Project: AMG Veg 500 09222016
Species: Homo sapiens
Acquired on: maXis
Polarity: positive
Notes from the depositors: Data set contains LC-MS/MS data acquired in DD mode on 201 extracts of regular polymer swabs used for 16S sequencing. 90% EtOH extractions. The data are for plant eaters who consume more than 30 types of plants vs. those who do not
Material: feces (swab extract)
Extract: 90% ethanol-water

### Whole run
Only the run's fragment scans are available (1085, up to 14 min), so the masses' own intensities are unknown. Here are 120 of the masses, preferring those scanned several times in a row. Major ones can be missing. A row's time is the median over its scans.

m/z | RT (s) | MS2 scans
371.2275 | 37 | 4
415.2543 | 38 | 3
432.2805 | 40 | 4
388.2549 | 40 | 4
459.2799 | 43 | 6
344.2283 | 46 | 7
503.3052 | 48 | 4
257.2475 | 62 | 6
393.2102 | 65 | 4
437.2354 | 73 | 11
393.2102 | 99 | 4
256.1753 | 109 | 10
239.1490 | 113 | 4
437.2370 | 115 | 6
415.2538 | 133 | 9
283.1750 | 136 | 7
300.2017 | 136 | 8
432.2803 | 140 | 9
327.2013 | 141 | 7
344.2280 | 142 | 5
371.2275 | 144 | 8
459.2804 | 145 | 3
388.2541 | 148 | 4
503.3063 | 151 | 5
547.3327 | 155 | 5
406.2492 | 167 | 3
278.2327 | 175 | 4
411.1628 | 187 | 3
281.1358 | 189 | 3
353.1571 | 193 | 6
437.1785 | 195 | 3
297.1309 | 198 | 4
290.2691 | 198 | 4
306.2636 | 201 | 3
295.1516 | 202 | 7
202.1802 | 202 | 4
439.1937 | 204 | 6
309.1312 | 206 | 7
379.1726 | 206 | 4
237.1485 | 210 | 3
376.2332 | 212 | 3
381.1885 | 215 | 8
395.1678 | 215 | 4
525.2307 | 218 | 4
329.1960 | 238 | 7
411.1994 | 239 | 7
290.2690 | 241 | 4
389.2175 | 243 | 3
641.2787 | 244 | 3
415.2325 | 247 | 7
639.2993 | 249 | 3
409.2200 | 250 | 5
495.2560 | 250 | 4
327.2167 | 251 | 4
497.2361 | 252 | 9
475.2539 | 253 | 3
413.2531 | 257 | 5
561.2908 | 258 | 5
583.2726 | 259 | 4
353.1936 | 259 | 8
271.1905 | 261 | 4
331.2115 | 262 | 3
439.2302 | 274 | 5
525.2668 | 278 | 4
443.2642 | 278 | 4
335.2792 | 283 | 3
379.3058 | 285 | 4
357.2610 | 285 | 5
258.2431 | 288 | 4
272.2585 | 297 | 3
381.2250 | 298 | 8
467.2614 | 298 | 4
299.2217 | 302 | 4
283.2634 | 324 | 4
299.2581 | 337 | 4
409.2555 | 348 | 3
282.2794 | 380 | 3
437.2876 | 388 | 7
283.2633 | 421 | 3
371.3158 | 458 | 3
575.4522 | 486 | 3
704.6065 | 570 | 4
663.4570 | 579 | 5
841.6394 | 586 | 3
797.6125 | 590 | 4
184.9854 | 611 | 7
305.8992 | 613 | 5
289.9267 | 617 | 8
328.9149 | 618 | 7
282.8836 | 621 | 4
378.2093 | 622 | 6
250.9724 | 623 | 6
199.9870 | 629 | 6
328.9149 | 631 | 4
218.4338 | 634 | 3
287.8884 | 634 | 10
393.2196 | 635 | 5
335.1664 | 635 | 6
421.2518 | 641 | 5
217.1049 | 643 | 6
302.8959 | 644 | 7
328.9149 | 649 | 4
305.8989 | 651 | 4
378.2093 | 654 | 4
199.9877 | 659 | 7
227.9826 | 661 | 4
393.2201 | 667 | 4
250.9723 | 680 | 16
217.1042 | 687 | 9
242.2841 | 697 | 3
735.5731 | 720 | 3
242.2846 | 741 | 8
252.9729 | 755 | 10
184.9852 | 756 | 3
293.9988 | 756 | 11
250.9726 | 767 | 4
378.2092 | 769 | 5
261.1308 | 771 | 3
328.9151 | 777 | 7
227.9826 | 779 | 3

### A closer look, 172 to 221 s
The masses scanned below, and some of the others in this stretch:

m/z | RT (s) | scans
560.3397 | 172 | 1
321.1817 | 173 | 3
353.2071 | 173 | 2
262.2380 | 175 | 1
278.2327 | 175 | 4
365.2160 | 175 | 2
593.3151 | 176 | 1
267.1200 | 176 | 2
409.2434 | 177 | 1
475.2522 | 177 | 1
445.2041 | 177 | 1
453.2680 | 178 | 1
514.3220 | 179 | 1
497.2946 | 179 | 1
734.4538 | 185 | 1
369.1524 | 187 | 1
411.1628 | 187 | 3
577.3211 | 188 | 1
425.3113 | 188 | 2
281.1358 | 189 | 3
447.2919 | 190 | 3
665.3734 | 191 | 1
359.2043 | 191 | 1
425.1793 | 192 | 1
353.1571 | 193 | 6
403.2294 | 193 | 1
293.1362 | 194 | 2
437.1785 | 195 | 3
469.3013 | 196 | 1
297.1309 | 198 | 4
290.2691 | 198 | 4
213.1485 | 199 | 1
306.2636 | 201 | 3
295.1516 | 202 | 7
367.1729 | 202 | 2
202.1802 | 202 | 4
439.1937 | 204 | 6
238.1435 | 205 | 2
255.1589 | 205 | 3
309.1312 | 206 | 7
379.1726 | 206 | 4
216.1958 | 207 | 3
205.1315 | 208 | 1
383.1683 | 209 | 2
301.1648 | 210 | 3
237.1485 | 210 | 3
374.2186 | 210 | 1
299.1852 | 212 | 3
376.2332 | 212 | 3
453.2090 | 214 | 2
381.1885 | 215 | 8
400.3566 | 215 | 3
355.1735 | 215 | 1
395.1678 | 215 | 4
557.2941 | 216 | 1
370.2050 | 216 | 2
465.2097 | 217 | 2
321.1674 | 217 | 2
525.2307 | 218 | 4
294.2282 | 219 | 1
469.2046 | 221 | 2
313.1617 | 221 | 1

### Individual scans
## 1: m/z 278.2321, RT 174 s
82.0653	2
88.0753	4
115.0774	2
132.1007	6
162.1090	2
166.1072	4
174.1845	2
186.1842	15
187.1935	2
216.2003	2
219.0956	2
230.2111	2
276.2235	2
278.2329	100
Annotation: Low-mass fragments fit 174.1845 C10H24NO+, 132.1007 C6H14NO2+, 88.0753 C4H10NO+. Candidate ion formulas, none certain: C14H32NO4+ 0.34.

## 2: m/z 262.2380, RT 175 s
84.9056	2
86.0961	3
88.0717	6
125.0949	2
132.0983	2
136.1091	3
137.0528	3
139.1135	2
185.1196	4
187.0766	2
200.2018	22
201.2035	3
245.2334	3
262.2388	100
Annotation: Low-mass fragments fit 86.0961 C5H12N+.

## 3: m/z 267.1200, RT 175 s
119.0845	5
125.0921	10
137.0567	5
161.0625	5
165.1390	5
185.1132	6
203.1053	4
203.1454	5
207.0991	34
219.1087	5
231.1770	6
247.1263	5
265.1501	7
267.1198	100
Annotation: Ion formula probably C12H20NaO5+. A better scan would help confirm this.

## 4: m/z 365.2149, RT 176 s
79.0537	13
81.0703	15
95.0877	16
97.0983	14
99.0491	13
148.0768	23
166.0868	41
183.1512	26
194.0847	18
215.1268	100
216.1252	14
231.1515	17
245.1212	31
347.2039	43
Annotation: Low-mass fragments fit 79.0537 C6H7+.

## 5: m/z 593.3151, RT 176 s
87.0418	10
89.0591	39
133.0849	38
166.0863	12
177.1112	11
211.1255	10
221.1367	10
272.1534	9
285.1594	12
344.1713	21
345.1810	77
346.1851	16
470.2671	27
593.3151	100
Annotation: Low-mass fragments fit 133.0849 C6H13O3+, 89.0591 C4H9O2+.

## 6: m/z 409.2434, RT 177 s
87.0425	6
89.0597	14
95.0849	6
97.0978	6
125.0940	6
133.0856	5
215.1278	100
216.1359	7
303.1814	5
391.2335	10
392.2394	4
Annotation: Composition C19H37O9+; not identified further. A better scan would help confirm this.

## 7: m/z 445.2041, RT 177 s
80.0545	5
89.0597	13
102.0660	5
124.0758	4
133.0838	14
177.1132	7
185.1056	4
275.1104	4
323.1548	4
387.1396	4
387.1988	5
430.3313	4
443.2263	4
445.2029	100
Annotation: Low-mass fragments fit 102.0660 C3H8N3O+, 89.0597 C4H9O2+.

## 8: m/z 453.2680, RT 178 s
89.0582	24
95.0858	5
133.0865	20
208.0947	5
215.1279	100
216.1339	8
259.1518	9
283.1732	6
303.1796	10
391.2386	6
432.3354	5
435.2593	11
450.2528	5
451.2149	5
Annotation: Ion formula probably C21H41O10+. A better scan would help confirm this.

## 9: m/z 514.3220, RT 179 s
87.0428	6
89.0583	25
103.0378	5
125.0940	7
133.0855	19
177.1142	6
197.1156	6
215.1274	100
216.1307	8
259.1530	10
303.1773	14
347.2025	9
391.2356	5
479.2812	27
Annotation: Mass differences fit H2O + NH3 to 479.2812. Likely formula C23H44O11 ([M+NH4]+, ion C23H48NO11+).

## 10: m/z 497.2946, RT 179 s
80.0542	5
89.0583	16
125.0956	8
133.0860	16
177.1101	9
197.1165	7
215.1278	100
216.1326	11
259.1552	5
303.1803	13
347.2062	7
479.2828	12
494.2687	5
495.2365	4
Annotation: Comes out with scan 9, and together they fit one molecule, C23H44O11, as [M+NH4]+ there and [M+H]+ here. The ion is then C23H45O11+.

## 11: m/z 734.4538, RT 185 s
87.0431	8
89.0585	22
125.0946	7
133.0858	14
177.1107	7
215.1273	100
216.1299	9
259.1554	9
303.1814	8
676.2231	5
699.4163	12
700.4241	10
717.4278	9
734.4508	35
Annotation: Likely formula C33H64O16 ([M+NH4]+, ion C33H68NO16+).
Structure candidates for C33H64O16 [M+NH4]+, most likely first: O=C(O)CCCCCCCC(=O)OCCOCCOCCOCCOCCOCCOCCOCCOCCOCCOCCOCCO (in silico): 0.19; not listed: 0.81

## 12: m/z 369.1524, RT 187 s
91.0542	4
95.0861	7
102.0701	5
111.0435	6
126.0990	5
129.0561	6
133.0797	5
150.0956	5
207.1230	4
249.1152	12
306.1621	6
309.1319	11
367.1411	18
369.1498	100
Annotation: Low-mass fragments fit 111.0435 C6H7O2+, 91.0542 C7H7+.

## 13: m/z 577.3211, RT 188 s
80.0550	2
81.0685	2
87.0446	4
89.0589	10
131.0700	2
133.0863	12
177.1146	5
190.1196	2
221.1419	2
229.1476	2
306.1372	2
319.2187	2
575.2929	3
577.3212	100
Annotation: Low-mass fragments fit 131.0700 C6H11O3+, 89.0589 C4H9O2+.

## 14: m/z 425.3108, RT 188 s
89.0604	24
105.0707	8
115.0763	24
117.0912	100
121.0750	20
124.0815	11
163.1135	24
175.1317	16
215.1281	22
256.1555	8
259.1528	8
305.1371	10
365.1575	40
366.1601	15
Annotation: Tentatively PPG (7), CC(O)COC(C)COC(C)COC(C)COC(C)COC(C)COC(C)CO (C21H44O8, [M+H]+).

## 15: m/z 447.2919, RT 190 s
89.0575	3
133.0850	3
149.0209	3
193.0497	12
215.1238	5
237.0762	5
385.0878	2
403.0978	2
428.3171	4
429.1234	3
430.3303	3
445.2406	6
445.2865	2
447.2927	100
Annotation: Comes out with scan 14, and together they fit one molecule, C21H44O8, as [M+H]+ there and [M+Na]+ here. The ion is then C21H44NaO8+.

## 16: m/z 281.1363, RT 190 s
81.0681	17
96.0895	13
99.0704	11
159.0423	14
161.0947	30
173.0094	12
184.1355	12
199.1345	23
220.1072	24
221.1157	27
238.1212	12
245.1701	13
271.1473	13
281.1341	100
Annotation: Ion formula probably C13H22NaO5+. A better scan would help confirm this.

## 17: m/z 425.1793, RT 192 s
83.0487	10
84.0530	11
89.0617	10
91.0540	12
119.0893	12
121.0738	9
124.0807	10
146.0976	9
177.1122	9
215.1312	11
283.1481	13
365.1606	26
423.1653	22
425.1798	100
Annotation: Low-mass fragments fit 91.0540 C7H7+, 83.0487 C5H7O+.

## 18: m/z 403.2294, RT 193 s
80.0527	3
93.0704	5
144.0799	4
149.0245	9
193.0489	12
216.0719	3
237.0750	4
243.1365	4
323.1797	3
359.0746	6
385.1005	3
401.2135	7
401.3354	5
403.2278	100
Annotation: Low-mass fragments fit 144.0799 C10H10N+.

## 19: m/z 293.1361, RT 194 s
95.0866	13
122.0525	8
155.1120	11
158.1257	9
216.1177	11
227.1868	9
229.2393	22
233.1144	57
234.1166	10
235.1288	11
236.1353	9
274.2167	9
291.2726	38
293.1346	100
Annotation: Mass differences fit C2H4O2 to 233.1144. Assigned product ions: 235.1288 C12H20NaO3+, 233.1144 C12H18NaO3+. Ion formula probably C14H22NaO5+.

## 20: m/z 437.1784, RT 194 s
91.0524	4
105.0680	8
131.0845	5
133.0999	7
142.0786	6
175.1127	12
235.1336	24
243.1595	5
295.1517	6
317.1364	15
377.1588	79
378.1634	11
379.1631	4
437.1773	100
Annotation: Likely formula C20H30O9 ([M+Na]+, ion C20H30NaO9+).

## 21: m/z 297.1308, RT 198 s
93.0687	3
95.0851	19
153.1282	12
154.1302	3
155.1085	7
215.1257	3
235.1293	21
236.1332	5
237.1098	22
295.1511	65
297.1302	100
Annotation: Likely formula C13H22O6 ([M+Na]+, ion C13H22NaO6+).

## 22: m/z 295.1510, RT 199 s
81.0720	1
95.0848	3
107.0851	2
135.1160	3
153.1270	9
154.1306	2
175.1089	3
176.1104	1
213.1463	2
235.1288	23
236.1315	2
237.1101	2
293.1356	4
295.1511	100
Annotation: Likely formula C14H24O5 ([M+Na]+, ion C14H24NaO5+).
Structure candidates for C14H24O5 [M+Na]+, most likely first: CC(=O)OC1CC(C(C)(C)O)C(OC(C)=O)CC1C: 0.32; CC(=O)OCC(C)C1OCC(OC(C)=O)C(C)C1C: 0.05; CCC1(C(C)C)OC(OC(C)=O)C(OC(C)=O)C1C: 0.05; [(3R,4S)-2-acetyloxy-4,5,5-triethyloxolan-3-yl] acetate, CCC1C(OC(C)=O)C(OC(C)=O)OC1(CC)CC: 0.04; not listed: 0.54

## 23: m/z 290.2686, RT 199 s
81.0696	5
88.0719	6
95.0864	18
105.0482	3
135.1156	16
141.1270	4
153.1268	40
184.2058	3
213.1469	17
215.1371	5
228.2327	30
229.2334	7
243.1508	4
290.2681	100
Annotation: Ion formula probably C16H36NO3+. A better scan would help confirm this.

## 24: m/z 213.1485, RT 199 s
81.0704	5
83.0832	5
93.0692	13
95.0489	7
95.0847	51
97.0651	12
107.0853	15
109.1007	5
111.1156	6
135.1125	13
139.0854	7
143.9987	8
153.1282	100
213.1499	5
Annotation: Composition C12H21O3+; not identified further. This ion alone may not settle the call.

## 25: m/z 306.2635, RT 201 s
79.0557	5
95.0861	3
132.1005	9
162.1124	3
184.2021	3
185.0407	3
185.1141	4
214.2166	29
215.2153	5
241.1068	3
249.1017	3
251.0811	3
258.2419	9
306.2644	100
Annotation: No confident match or formula.

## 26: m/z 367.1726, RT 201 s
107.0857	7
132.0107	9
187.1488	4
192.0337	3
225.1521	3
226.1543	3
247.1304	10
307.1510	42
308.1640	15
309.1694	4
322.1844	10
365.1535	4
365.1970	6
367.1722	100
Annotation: Ion formula probably C17H28NaO7+.

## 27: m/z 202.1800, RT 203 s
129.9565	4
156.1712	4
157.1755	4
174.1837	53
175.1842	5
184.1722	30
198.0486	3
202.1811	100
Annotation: Mass differences fit CO to 174.1837. Low-mass fragments fit 174.1837 C10H24NO+.

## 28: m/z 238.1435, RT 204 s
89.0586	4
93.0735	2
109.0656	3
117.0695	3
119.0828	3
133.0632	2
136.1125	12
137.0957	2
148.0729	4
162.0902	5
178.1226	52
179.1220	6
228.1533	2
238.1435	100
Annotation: Mass differences fit C2H4O2 to 178.1226. Likely formula C13H19NO3 ([M+H]+, ion C13H20NO3+). A better scan would help confirm this.

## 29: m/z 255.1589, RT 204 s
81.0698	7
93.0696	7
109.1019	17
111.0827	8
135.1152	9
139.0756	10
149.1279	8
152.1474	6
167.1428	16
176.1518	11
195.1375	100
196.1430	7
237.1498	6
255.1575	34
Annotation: Mass differences fit C2H4O2 to 195.1375. Ion formula probably C14H23O4+. A better scan would help confirm this.

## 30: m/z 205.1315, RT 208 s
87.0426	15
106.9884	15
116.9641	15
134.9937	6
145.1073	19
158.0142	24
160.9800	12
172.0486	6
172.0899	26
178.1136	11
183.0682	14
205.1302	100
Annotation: Ion formula probably C10H18N2NaO+. This ion alone may not settle the call. Much of the strong signal is not assigned to this ion.

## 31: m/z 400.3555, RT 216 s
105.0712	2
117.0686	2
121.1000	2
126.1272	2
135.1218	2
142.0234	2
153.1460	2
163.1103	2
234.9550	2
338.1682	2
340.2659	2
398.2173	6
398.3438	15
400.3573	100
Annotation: Low-mass fragments fit 126.1272 C8H16N+, 121.1000 C9H13+, 117.0686 C9H9+.

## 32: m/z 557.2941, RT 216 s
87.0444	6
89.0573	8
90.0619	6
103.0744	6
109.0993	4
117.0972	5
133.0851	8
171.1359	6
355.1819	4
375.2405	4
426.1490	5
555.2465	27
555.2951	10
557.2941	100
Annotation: Low-mass fragments fit 133.0851 C6H13O3+, 103.0744 C5H11O2+.

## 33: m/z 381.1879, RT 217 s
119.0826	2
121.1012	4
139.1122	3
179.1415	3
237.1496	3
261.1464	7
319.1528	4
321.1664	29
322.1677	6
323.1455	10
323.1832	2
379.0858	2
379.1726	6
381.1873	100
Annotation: Assigned product ions: 323.1455 C15H24NaO6+, 321.1664 C16H26NaO5+, 261.1464 C16H21O3+, 121.1012 C9H13+. Likely formula C18H30O7 ([M+Na]+, ion C18H30NaO7+). Likely class: Carboxylic acids and derivatives.
Structure candidates for C18H30O7 [M+Na]+, most likely first: 2-[6-(2,4-diacetyloxybutyl)-3-methyloxan-2-yl]ethyl acetate, CC(=O)OCCC(CC1CCC(C)C(CCOC(C)=O)O1)OC(C)=O: 0.18; not listed: 0.82

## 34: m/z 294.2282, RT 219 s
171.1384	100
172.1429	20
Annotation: Composition C14H32NO5+; not identified further. Much of the strong signal is not assigned to this ion.

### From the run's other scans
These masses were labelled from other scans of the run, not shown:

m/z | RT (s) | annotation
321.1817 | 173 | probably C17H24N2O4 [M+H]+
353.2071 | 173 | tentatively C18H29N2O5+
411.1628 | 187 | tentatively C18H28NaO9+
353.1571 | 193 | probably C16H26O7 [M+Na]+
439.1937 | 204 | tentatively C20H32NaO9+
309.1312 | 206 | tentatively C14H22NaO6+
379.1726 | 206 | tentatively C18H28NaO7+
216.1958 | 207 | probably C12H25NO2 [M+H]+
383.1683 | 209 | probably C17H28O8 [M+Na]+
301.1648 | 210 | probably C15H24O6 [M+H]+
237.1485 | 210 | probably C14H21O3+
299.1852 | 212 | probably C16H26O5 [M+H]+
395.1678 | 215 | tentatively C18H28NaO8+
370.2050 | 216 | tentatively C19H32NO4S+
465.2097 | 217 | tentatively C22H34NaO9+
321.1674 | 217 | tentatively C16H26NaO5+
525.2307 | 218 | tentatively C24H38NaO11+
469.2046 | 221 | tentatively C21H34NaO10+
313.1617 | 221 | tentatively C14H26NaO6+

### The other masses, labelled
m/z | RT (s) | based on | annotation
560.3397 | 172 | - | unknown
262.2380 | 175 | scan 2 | unknown
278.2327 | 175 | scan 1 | unknown
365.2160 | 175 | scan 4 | unknown
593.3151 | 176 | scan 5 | unknown
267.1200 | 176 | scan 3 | tentatively C12H20NaO5+
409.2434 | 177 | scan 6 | probably C19H37O9+
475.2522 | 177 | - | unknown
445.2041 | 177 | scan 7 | unknown
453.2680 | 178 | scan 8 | tentatively C21H41O10+
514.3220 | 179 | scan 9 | probably C23H44O11 [M+NH4]+
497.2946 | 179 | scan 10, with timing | probably [M+H]+ of the molecule that gives 514.3220 (C23H44O11)
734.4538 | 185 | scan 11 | probably C33H64O16 [M+NH4]+
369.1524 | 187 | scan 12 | unknown
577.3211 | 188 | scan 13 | unknown
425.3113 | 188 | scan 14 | tentatively PPG (7), C21H44O8 [M+H]+, usually a lab contaminant
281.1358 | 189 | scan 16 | tentatively C13H22NaO5+
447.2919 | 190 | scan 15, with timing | probably [M+Na]+ of the molecule that gives 425.3113 (tentatively PPG (7)), usually a lab contaminant
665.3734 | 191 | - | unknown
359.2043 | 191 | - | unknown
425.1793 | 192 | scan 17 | unknown
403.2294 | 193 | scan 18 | unknown
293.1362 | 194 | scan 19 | tentatively C14H22NaO5+
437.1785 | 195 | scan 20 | probably C20H30O9 [M+Na]+
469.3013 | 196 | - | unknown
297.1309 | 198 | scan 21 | probably C13H22O6 [M+Na]+
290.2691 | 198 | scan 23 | tentatively C16H36NO3+
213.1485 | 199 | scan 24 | probably C12H21O3+
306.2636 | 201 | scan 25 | unknown
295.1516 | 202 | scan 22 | probably C14H24O5 [M+Na]+
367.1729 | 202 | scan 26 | tentatively C17H28NaO7+
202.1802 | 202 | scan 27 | unknown
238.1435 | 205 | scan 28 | probably C13H19NO3 [M+H]+
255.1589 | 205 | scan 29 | tentatively C14H23O4+
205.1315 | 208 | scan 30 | tentatively C10H18N2NaO+ (the spectrum may be mixed)
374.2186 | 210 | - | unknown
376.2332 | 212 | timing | probably [M+NH4]+ of the molecule that gives 381.1885 (C18H30O7)
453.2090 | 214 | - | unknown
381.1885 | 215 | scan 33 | probably C18H30O7 [M+Na]+
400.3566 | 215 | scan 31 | unknown
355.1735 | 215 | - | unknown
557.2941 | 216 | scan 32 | unknown
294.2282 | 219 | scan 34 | probably C14H32NO5+ (the spectrum may be mixed)

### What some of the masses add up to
- At 179 s, 2 masses probably come from one molecule, C23H44O11: 514.3220 [M+NH4]+ and 497.2946 [M+H]+.
- At 188 s, 2 masses probably come from one molecule, tentatively PPG (7) (C21H44O8), usually a lab contaminant: 425.3113 [M+H]+ and 447.2919 [M+Na]+.
- At 215 s, 2 masses probably come from one molecule, C18H30O7: 381.1885 [M+Na]+ and 376.2332 [M+NH4]+.